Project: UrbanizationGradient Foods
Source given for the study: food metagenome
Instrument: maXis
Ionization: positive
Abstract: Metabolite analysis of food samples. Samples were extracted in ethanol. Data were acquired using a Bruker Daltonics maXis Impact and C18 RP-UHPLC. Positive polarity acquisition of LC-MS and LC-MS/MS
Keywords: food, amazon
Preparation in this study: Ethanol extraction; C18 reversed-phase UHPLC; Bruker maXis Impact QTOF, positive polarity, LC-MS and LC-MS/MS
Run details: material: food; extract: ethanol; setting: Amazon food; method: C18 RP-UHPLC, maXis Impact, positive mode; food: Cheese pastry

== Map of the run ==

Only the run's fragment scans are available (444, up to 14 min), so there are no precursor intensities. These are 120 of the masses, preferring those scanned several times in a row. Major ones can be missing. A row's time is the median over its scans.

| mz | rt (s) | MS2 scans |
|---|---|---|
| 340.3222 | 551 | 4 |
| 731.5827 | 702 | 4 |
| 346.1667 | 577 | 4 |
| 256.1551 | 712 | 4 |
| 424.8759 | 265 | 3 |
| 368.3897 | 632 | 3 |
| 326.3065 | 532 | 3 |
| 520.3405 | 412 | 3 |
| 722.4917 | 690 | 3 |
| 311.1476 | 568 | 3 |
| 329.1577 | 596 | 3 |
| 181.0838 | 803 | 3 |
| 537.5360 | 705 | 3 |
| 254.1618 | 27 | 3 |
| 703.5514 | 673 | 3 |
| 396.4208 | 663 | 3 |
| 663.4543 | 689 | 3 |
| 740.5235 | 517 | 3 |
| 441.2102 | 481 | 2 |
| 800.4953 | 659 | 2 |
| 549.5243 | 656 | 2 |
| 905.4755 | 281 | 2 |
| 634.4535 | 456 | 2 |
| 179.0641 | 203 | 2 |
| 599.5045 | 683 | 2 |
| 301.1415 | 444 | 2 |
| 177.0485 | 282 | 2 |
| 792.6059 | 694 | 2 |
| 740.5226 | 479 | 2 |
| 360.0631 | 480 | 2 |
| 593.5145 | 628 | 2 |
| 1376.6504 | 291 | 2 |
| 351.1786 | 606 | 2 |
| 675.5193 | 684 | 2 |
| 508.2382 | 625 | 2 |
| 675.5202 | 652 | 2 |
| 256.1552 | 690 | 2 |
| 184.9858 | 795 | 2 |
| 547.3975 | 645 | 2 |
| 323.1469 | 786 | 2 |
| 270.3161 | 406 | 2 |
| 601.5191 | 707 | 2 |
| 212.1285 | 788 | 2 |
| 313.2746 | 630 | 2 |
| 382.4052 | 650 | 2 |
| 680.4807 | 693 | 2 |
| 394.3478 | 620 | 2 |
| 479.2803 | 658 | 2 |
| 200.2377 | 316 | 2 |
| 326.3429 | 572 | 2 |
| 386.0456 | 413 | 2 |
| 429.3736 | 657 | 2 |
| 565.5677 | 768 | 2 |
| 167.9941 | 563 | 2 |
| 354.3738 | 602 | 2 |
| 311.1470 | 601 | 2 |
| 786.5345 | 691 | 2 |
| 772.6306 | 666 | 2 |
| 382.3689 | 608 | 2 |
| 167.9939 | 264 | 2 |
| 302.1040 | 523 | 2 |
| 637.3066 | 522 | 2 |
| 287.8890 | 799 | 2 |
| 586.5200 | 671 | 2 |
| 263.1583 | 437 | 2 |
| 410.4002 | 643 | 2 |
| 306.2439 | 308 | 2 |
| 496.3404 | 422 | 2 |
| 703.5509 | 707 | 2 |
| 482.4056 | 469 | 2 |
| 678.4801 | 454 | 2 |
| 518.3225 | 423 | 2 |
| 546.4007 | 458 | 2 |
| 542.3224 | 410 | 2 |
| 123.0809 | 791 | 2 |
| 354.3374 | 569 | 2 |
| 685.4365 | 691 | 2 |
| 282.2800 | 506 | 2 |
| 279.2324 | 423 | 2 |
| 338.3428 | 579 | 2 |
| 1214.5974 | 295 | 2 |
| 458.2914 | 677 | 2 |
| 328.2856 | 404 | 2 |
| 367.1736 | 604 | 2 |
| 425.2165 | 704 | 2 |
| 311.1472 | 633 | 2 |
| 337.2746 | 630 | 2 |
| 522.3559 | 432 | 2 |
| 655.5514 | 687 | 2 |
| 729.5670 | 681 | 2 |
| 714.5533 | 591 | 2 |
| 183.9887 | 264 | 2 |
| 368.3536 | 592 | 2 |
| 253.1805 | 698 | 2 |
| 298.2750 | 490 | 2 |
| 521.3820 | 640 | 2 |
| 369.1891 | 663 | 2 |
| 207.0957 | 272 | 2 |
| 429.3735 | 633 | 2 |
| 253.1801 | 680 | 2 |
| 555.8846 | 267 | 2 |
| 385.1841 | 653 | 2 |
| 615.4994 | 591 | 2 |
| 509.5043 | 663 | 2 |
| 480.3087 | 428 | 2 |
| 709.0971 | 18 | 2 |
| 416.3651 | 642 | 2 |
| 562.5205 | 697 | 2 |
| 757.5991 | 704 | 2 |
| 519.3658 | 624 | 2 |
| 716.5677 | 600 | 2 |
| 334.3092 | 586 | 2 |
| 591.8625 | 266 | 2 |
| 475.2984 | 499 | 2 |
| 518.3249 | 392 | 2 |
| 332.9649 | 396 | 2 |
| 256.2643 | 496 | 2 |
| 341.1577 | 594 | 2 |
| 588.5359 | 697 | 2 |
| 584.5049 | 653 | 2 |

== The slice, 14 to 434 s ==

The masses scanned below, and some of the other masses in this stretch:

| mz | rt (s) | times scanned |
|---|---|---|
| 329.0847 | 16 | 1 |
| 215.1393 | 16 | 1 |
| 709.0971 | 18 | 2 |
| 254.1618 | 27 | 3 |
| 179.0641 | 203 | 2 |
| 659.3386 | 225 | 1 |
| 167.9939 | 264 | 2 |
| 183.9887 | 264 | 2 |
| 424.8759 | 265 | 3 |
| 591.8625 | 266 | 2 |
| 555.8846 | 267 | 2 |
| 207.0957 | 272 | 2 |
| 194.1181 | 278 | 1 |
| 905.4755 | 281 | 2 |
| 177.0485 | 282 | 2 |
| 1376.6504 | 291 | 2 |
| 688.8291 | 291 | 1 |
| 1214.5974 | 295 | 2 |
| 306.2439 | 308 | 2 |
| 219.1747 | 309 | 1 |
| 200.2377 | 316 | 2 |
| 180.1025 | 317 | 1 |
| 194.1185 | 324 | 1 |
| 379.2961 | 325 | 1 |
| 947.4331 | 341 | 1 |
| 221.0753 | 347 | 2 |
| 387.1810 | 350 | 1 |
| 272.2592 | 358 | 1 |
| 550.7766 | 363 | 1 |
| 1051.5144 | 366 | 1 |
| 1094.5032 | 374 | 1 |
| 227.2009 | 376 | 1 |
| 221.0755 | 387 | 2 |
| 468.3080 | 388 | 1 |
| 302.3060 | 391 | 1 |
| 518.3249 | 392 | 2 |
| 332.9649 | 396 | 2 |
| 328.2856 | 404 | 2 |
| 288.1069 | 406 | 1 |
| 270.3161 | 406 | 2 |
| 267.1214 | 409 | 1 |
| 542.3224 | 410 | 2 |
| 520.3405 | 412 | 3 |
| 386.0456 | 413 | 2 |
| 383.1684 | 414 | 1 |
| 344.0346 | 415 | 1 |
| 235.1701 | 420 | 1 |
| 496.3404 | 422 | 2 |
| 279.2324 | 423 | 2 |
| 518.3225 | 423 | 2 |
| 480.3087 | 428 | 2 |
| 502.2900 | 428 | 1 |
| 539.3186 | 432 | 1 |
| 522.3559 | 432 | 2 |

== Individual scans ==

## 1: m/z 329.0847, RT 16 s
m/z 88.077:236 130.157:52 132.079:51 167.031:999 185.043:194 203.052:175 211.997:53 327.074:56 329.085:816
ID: Best ion formula, uncertain: C12H18NaO9+. (p = 0.71).
Chance of each structure for C12H18O9 [M+Na]+: CC1OC(CO)=C(OC2OC(CO)C(O)C(O)C2O)C1=O: 0.09; C=CC(CC(=O)O)C(=O)OC1OC(CO)C(O)C(O)C1O: 0.04; none of these: 0.87
Peak formulas, by exact mass: 329.085 = C12H18NaO9+ precursor; 185.043 = C6H10NaO5+ (loss of C6H8O4); 167.031 = C6H8NaO4+ (loss of C6H10O5)

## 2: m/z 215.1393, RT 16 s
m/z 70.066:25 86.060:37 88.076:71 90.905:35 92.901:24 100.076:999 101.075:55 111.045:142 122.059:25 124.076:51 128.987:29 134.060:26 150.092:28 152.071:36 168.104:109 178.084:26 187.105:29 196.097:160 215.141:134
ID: Low-mass fragments fit 111.045 C6H7O2+, 100.076 C5H10NO+, 88.076 C4H10NO+. Candidate ion formulas, none certain: C10H19N2O3+, score 0.47.

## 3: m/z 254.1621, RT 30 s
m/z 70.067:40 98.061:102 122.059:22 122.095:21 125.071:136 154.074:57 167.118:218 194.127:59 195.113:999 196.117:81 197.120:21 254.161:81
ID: Tentatively Verpacamide A, NC(N)=NCCCC1NC(=O)C2CCCN2C1=O or a related isomer (C11H19N5O2, [M+H]+). (p = 0.68). Likely class: Carboxylic acids and derivatives.
Peak formulas, by exact mass: 254.161 = C11H20N5O2+ precursor; 195.113 = C10H15N2O2+ (loss of CH5N3); 167.118 = C9H15N2O+ (loss of C2H5N3O); 125.071 = C6H9N2O+ (loss of C5H11N3O); 98.061 = C5H8NO+ (loss of C6H12N4O)

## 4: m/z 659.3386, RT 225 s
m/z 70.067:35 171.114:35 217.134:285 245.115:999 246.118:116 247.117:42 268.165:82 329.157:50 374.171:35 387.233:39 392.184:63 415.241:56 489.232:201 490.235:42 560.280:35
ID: [M+H]+ of C32H46N6O9; probably CC(NC(=O)C(N)C(C)C)C(=O)N1CCCC1C(=O)NC(Cc1ccccc1)C(=O)N1CCCC1C(=O)NC(CCC(=O)O)C(=O)O or a near isomer. (p = 0.79). Likely class: Carboxylic acids and derivatives.
Peak formulas, by exact mass: 489.232 = C19H33N6O9+ (loss of C13H14); 217.134 = C13H17N2O+

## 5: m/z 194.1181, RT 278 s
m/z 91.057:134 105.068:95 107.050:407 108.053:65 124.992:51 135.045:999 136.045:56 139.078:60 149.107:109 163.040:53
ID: Best ion formula, uncertain: C11H16NO2+. This spectrum alone may not be enough to confirm it. (p = 0.74).
Peak formulas, by exact mass: 135.045 = C8H7O2+ (loss of C3H9N); 107.050 = C7H7O+ (loss of C4H9NO)

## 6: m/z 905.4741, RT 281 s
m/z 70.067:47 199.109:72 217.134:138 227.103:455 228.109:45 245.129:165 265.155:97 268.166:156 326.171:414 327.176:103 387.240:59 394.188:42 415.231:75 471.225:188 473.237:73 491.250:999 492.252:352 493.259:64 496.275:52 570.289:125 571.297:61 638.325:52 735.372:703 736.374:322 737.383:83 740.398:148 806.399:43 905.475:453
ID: [M+H]+ of C46H64N8O11; probably CC(NC(=O)C(N)C(C)C)C(=O)N1CCCC1C(=O)NC(Cc1ccccc1)C(=O)N1CCCC1C(=O)NC(CCC(=O)O)C(=O)NC(C(=O)NC(Cc1ccccc1)C(=O)O)C(C)C or a near isomer. (p = 0.78). Likely class: Carboxylic acids and derivatives.
Peak formulas, by exact mass: 905.475 = C46H65N8O11+ precursor; 806.399 = C42H56N5O11+ (loss of C4H9N3); 638.325 = C38H44N3O6+; 571.297 = C26H43N4O10+; 570.289 = C24H40N7O9+; 326.171 = C15H24N3O5+; 268.166 = C13H22N3O3+; 265.155 = C14H21N2O3+; 245.129 = C14H17N2O2+; 227.103 = C10H15N2O4+; 217.134 = C13H17N2O+; 199.109 = C9H15N2O3+

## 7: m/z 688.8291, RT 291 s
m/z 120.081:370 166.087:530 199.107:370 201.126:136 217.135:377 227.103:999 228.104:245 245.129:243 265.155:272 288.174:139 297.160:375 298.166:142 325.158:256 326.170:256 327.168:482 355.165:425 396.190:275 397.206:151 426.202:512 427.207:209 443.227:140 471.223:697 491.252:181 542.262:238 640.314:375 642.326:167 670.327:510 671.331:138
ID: Low-mass fragments fit 120.081 C8H10N+. Often a marker: 120.081 (phenylalanine immonium); isomers are possible.

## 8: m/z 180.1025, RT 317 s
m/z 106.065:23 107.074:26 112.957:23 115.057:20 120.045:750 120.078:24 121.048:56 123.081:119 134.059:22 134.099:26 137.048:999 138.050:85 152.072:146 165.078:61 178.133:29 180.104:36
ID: Tentatively ethyl 4-(methylamino)benzoate, CCOC(=O)c1ccc(NC)cc1 (C10H13NO2, [M+H]+). (p = 0.60). Likely class: Benzene and substituted derivatives.
Chance of each structure for C10H13NO2 [M+H]+: ethyl 4-(methylamino)benzoate, CCOC(=O)c1ccc(NC)cc1: 0.60; none of these: 0.40
Peak formulas, by exact mass: 180.104 = C10H14NO2+ precursor; 152.072 = C8H10NO2+ (loss of C2H4); 137.048 = C7H7NO2+•; 120.045 = C7H6NO+ (loss of C3H8O)

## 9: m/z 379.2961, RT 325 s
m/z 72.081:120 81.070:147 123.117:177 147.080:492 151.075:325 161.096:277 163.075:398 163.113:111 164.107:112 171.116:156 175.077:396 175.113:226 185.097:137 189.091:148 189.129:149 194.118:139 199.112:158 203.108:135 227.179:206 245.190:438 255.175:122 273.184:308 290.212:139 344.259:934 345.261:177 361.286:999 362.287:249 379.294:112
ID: C22H39N2O3+; most likely C22H38N2O3 as [M+H]+. No structure assigned. (p = 0.86).
Peak formulas, by exact mass: 379.294 = C22H39N2O3+ precursor; 361.286 = C22H37N2O2+ (loss of H2O); 344.259 = C22H34NO2+ (loss of H2O + NH3); 290.212 = C18H28NO2+ (loss of C4H11NO); 245.190 = C17H25O+ (loss of C5H14N2O2); 203.108 = C13H15O2+; 199.112 = C14H15O+; 194.118 = C11H16NO2+ (loss of C11H23NO); 189.091 = C12H13O2+; 185.097 = C13H13O+; 175.113 = C12H15O+; 164.107 = C10H14NO+; 163.113 = C11H15O+; 163.075 = C10H11O2+; 161.096 = C11H13O+; 151.075 = C9H11O2+; 147.080 = C10H11O+; 123.117 = C9H15+; 81.070 = C6H9+; 72.081 = C4H10N+

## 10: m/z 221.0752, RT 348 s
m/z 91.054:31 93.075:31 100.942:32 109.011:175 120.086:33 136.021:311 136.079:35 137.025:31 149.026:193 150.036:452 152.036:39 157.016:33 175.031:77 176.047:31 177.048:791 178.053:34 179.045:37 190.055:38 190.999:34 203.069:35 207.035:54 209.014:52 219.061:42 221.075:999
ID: Best ion formula, uncertain: C11H13N2OS+. This spectrum alone may not be enough to confirm it. (p = 0.64).
Chance of each structure for C11H12N2OS [M+H]+: 2-(4-Morpholinyl)benzothiazole, c1ccc2sc(N3CCOCC3)nc2c1: 0.33; none of these: 0.67
Peak formulas, by exact mass: 221.075 = C11H13N2OS+ precursor; 177.048 = C9H9N2S+ (loss of C2H4O); 136.021 = C7H6NS+ (loss of C4H7NO); 109.011 = C6H5S+ (loss of C5H8N2O)

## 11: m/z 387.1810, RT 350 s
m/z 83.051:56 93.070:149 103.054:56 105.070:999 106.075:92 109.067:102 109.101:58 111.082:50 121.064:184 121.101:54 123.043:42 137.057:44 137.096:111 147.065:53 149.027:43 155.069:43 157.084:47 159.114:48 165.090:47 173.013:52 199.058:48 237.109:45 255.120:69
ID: C22H27O6+; most likely C22H26O6 as [M+H]+. No structure assigned. (p = 0.87).
Chance of each structure for C22H26O6 [M+H]+: Cc1ccc(C2OC3COC(c4ccc(C)cc4)OC3C(C(O)CO)O2)cc1: 0.51; Cc1ccc(C2OCC(C3OC(c4ccc(C)cc4)OC3C(O)CO)O2)cc1: 0.05; Cc1ccc(C2OCC(C(O)C(O)C3COC(c4ccc(C)cc4)O3)O2)cc1: 0.04; none of these: 0.40
Peak formulas, by exact mass: 147.065 = C6H11O4+; 137.096 = C9H13O+; 121.101 = C9H13+; 121.064 = C8H9O+; 109.101 = C8H13+; 105.070 = C8H9+; 103.054 = C8H7+; 93.070 = C7H9+

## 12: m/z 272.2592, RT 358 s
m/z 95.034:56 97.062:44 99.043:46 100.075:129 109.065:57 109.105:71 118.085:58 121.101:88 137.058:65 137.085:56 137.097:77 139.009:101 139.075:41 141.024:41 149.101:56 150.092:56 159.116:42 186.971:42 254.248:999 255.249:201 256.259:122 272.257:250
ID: Precursor loses H2O to 254.248. Candidate ion formulas, none certain: C16H34NO2+, score 0.91. The first would be C16H33NO2 as [M+H]+. Under C16H34NO2+: assigned ions: 254.248 C16H32NO+, 137.097 C9H13O+, 121.101 C9H13+, 109.065 C7H9O+, 100.075 C5H10NO+, 99.043 C5H7O2+.

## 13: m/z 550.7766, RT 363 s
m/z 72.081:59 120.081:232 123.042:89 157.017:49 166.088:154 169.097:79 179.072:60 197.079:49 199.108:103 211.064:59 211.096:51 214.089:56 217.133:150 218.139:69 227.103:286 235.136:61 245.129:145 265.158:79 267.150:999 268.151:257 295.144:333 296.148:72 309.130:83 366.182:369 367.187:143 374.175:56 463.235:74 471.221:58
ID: Low-mass fragments fit 120.081 C8H10N+, 72.081 C4H10N+. Often a marker: 120.081 (phenylalanine immonium); isomers are possible.

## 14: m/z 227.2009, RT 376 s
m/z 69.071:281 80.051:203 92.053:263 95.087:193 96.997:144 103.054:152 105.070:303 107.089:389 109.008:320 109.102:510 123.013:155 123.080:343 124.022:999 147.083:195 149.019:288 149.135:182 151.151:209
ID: Best ion formula, uncertain: C14H27O2+.

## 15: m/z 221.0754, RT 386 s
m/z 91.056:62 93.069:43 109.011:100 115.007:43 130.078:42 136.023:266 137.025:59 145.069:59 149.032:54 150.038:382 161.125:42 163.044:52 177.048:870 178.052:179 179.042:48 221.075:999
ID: Tentatively 2-(4-Morpholinyl)benzothiazole, c1ccc2sc(N3CCOCC3)nc2c1 or a related isomer (C11H12N2OS, [M+H]+). This spectrum alone may not be enough to confirm it. (p = 0.51).
Chance of each structure for C11H12N2OS [M+H]+: 2-(4-Morpholinyl)benzothiazole, c1ccc2sc(N3CCOCC3)nc2c1: 0.40; none of these: 0.60
Peak formulas, by exact mass: 221.075 = C11H13N2OS+ precursor; 177.048 = C9H9N2S+ (loss of C2H4O); 150.038 = C8H8NS+ (loss of C3H5NO); 109.011 = C6H5S+ (loss of C5H8N2O)

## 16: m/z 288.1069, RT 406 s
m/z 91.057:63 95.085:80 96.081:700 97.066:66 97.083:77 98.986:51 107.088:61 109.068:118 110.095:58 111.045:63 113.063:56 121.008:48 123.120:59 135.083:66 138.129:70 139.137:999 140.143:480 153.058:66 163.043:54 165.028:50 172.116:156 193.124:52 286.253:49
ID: Low-mass fragments fit 111.045 C6H7O2+, 96.081 C6H10N+, 95.085 C7H11+.

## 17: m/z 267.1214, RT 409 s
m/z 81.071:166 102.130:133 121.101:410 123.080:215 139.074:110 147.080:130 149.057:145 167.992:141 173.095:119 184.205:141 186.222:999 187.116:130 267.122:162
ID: Low-mass fragments fit 121.101 C9H13+, 81.071 C6H9+.

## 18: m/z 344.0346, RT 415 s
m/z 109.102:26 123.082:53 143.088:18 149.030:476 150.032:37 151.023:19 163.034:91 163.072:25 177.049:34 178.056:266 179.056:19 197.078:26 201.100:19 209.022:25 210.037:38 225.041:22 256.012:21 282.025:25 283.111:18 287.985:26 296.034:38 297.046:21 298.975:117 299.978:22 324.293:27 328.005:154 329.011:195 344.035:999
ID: C16H14N3S3+; most likely C16H13N3S3 as [M+H]+. No structure assigned. (p = 0.84).
Chance of each structure for C16H13N3S3 [M+H]+: CN(C)c1nc2ccc(Sc3nc4ccccc4s3)cc2s1 (in silico): 0.14; CN(C)c1ccc2nc(Sc3nc4ccccc4s3)sc2c1 (in silico): 0.04; none of these: 0.82
Peak formulas, by exact mass: 344.035 = C16H14N3S3+ precursor; 329.011 = C15H11N3S3+•; 328.005 = C15H10N3S3+ (loss of CH4); 209.022 = C9H9N2S2+ (loss of C7H5NS); 178.056 = C9H10N2S+•; 177.049 = C9H9N2S+ (loss of C7H5NS2); 163.034 = C8H7N2S+ (loss of C8H7NS2); 149.030 = C8H7NS+•

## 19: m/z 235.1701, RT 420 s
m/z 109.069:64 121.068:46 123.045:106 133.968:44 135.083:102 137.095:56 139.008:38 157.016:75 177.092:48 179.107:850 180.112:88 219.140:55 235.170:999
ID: Best ion formula, uncertain: C15H23O2+. This spectrum alone may not be enough to confirm it. (p = 0.66).
Chance of each structure for C15H22O2 [M+H]+: 3,5-Ditert-butyl-4-hydroxybenzaldehyde, CC(C)(C)c1cc(C=O)cc(C(C)(C)C)c1O: 0.57; 3,5-Di-tert-butylsalicylaldehyde, CC(C)(C)c1cc(C=O)c(O)c(C(C)(C)C)c1: 0.03; none of these: 0.40
Peak formulas, by exact mass: 235.170 = C15H23O2+ precursor; 179.107 = C11H15O2+ (loss of C4H8); 177.092 = C11H13O2+ (loss of C4H10)

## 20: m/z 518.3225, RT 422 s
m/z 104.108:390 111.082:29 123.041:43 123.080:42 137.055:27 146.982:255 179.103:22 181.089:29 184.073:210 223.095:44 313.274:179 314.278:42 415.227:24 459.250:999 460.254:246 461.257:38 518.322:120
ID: Tentative: LPC 16:0 (C24H50NO7P, [M+Na]+).
Peak formulas, by exact mass: 518.322 = C24H50NNaO7P+ precursor; 459.250 = C21H41NaO7P+ (loss of C3H9N); 313.274 = C19H37O3+; 146.982 = C2H5NaO4P+; 104.108 = C5H14NO+

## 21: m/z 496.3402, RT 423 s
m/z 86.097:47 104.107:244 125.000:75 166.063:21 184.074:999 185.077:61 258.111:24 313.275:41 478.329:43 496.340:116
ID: Elutes with scan 20, and the two masses fit one molecule, C24H50NO7P, as [M+Na]+ there and [M+H]+ here. Lipid: LPC 16:0 (C24H50NO7P, [M+H]+).
Peak formulas, by exact mass: 496.340 = C24H51NO7P+ precursor; 478.329 = C24H49NO6P+ (loss of H2O); 313.275 = C19H37O3+ (loss of C5H14NO4P); 184.074 = C5H15NO4P+; 125.000 = C2H6O4P+; 104.107 = C5H14NO+; 86.097 = C5H12N+

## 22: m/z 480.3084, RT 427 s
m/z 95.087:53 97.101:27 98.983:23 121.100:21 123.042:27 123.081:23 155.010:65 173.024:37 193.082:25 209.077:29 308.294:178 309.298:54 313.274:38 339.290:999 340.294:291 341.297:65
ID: Lipid: LPE 18:1 (C23H46NO7P, [M+H]+).
Peak formulas, by exact mass: 339.290 = C21H39O3+ (loss of C2H8NO4P); 155.010 = C3H8O5P+; 95.087 = C7H11+

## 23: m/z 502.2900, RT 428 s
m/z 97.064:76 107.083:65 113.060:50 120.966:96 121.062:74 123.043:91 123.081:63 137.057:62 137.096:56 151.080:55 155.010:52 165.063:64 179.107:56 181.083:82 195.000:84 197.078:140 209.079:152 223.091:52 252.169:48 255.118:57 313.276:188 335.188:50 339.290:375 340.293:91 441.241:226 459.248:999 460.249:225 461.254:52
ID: Appears at about the same time as scan 22, and the two masses fit one molecule, C23H46NO7P, as [M+H]+ there and [M+Na]+ here. Probably LPE 18:1, C23H46NO7P, as [M+Na]+. (p = 0.74).
Peak formulas, by exact mass: 459.248 = C21H41NaO7P+ (loss of C2H5N); 339.290 = C21H39O3+ (loss of C2H7NNaO4P); 209.079 = C9H14NaO4+; 197.078 = C8H14NaO4+; 179.107 = C11H15O2+; 137.096 = C9H13O+; 137.057 = C6H10NaO2+; 121.062 = C6H10NaO+; 113.060 = C6H9O2+

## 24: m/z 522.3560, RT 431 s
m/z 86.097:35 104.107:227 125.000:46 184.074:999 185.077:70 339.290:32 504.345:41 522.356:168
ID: lysophosphatidylcholine; LPC 18:1; C26H52NO7P; [M+H]+.
Peak formulas, by exact mass: 522.356 = C26H53NO7P+ precursor; 504.345 = C26H51NO6P+ (loss of H2O); 184.074 = C5H15NO4P+; 125.000 = C2H6O4P+; 104.107 = C5H14NO+

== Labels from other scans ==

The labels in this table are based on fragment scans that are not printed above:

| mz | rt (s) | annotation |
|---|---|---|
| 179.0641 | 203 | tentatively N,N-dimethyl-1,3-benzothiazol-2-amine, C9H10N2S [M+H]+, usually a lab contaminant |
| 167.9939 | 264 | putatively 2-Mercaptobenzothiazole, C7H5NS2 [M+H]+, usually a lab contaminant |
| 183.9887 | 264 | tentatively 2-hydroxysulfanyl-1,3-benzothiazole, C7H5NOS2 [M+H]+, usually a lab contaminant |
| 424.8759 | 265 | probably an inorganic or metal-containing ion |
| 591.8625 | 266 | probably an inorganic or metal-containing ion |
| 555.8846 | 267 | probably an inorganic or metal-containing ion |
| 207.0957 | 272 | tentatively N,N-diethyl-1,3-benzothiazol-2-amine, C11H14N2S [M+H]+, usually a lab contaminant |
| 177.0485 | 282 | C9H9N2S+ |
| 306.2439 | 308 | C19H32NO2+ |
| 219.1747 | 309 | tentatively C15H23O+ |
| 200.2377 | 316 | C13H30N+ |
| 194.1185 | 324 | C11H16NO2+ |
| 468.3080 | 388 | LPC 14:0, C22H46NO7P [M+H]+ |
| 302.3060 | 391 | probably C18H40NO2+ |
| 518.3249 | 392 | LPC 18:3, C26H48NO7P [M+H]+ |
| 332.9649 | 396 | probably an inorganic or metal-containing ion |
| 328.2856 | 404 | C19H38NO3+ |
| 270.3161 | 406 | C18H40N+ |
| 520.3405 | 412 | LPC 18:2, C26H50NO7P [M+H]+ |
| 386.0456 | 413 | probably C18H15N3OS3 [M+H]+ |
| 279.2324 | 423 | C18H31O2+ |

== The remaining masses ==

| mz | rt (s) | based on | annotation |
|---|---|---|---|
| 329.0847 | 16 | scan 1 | tentatively C12H18NaO9+ |
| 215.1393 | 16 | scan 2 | unknown |
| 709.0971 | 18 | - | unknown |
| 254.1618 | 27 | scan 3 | tentatively Verpacamide A or an isomer, C11H19N5O2 [M+H]+ |
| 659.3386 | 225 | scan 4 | likely CC(NC(=O)C(N)C(C)C)C(=O)N1CCCC1C(=O)NC(Cc1ccccc1)C(=O)N1CCCC1C(=O)NC(CCC(=O)O)C(=O)O or an isomer, C32H46N6O9 [M+H]+ |
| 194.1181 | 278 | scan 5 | tentatively C11H16NO2+ |
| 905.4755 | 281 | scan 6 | likely CC(NC(=O)C(N)C(C)C)C(=O)N1CCCC1C(=O)NC(Cc1ccccc1)C(=O)N1CCCC1C(=O)NC(CCC(=O)O)C(=O)NC(C(=O)NC(Cc1ccccc1)C(=O)O)C(C)C or an isomer, C46H64N8O11 [M+H]+ |
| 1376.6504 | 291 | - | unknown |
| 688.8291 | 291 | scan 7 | unknown |
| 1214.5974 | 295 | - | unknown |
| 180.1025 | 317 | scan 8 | tentatively ethyl 4-(methylamino)benzoate, C10H13NO2 [M+H]+ |
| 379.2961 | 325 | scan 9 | probably C22H38N2O3 [M+H]+ |
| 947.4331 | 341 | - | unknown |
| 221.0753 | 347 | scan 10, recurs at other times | tentatively C11H13N2OS+ (perhaps background, or a peak's tail) |
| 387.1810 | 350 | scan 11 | probably C22H26O6 [M+H]+ |
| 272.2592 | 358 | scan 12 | unknown |
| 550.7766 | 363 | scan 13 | unknown |
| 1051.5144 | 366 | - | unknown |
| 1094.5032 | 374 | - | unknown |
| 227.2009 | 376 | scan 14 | tentatively C14H27O2+ |
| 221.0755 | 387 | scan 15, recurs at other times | tentatively 2-(4-Morpholinyl)benzothiazole or an isomer, C11H12N2OS [M+H]+, usually a lab contaminant (perhaps background, or a peak's tail) |
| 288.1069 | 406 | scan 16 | unknown |
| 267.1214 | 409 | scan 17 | unknown |
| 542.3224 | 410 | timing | probably [M+Na]+ of the molecule that gives 520.3405 (LPC 18:2) |
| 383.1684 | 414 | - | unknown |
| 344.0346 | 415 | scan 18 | probably C16H13N3S3 [M+H]+ |
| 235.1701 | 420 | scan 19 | tentatively C15H23O2+ |
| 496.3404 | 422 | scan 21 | LPC 16:0, C24H50NO7P [M+H]+ |
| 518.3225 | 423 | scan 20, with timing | probably [M+Na]+ of the molecule that gives 496.3404 (LPC 16:0) |
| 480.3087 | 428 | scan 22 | LPE 18:1, C23H46NO7P [M+H]+ |
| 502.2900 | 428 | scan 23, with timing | probably [M+Na]+ of the molecule that gives 480.3087 (LPE 18:1) |
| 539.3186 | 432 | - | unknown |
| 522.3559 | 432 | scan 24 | LPC 18:1, C26H52NO7P [M+H]+ |

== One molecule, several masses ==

- At 412 s, 2 masses probably come from one molecule, LPC 18:2 (C26H50NO7P): 520.3405 [M+H]+ and 542.3224 [M+Na]+.
- At 422 s, 2 masses probably come from one molecule, LPC 16:0 (C24H50NO7P): 496.3404 [M+H]+ and 518.3225 [M+Na]+.
- At 428 s, 2 masses probably come from one molecule, LPE 18:1 (C23H46NO7P): 480.3087 [M+H]+ and 502.2900 [M+Na]+.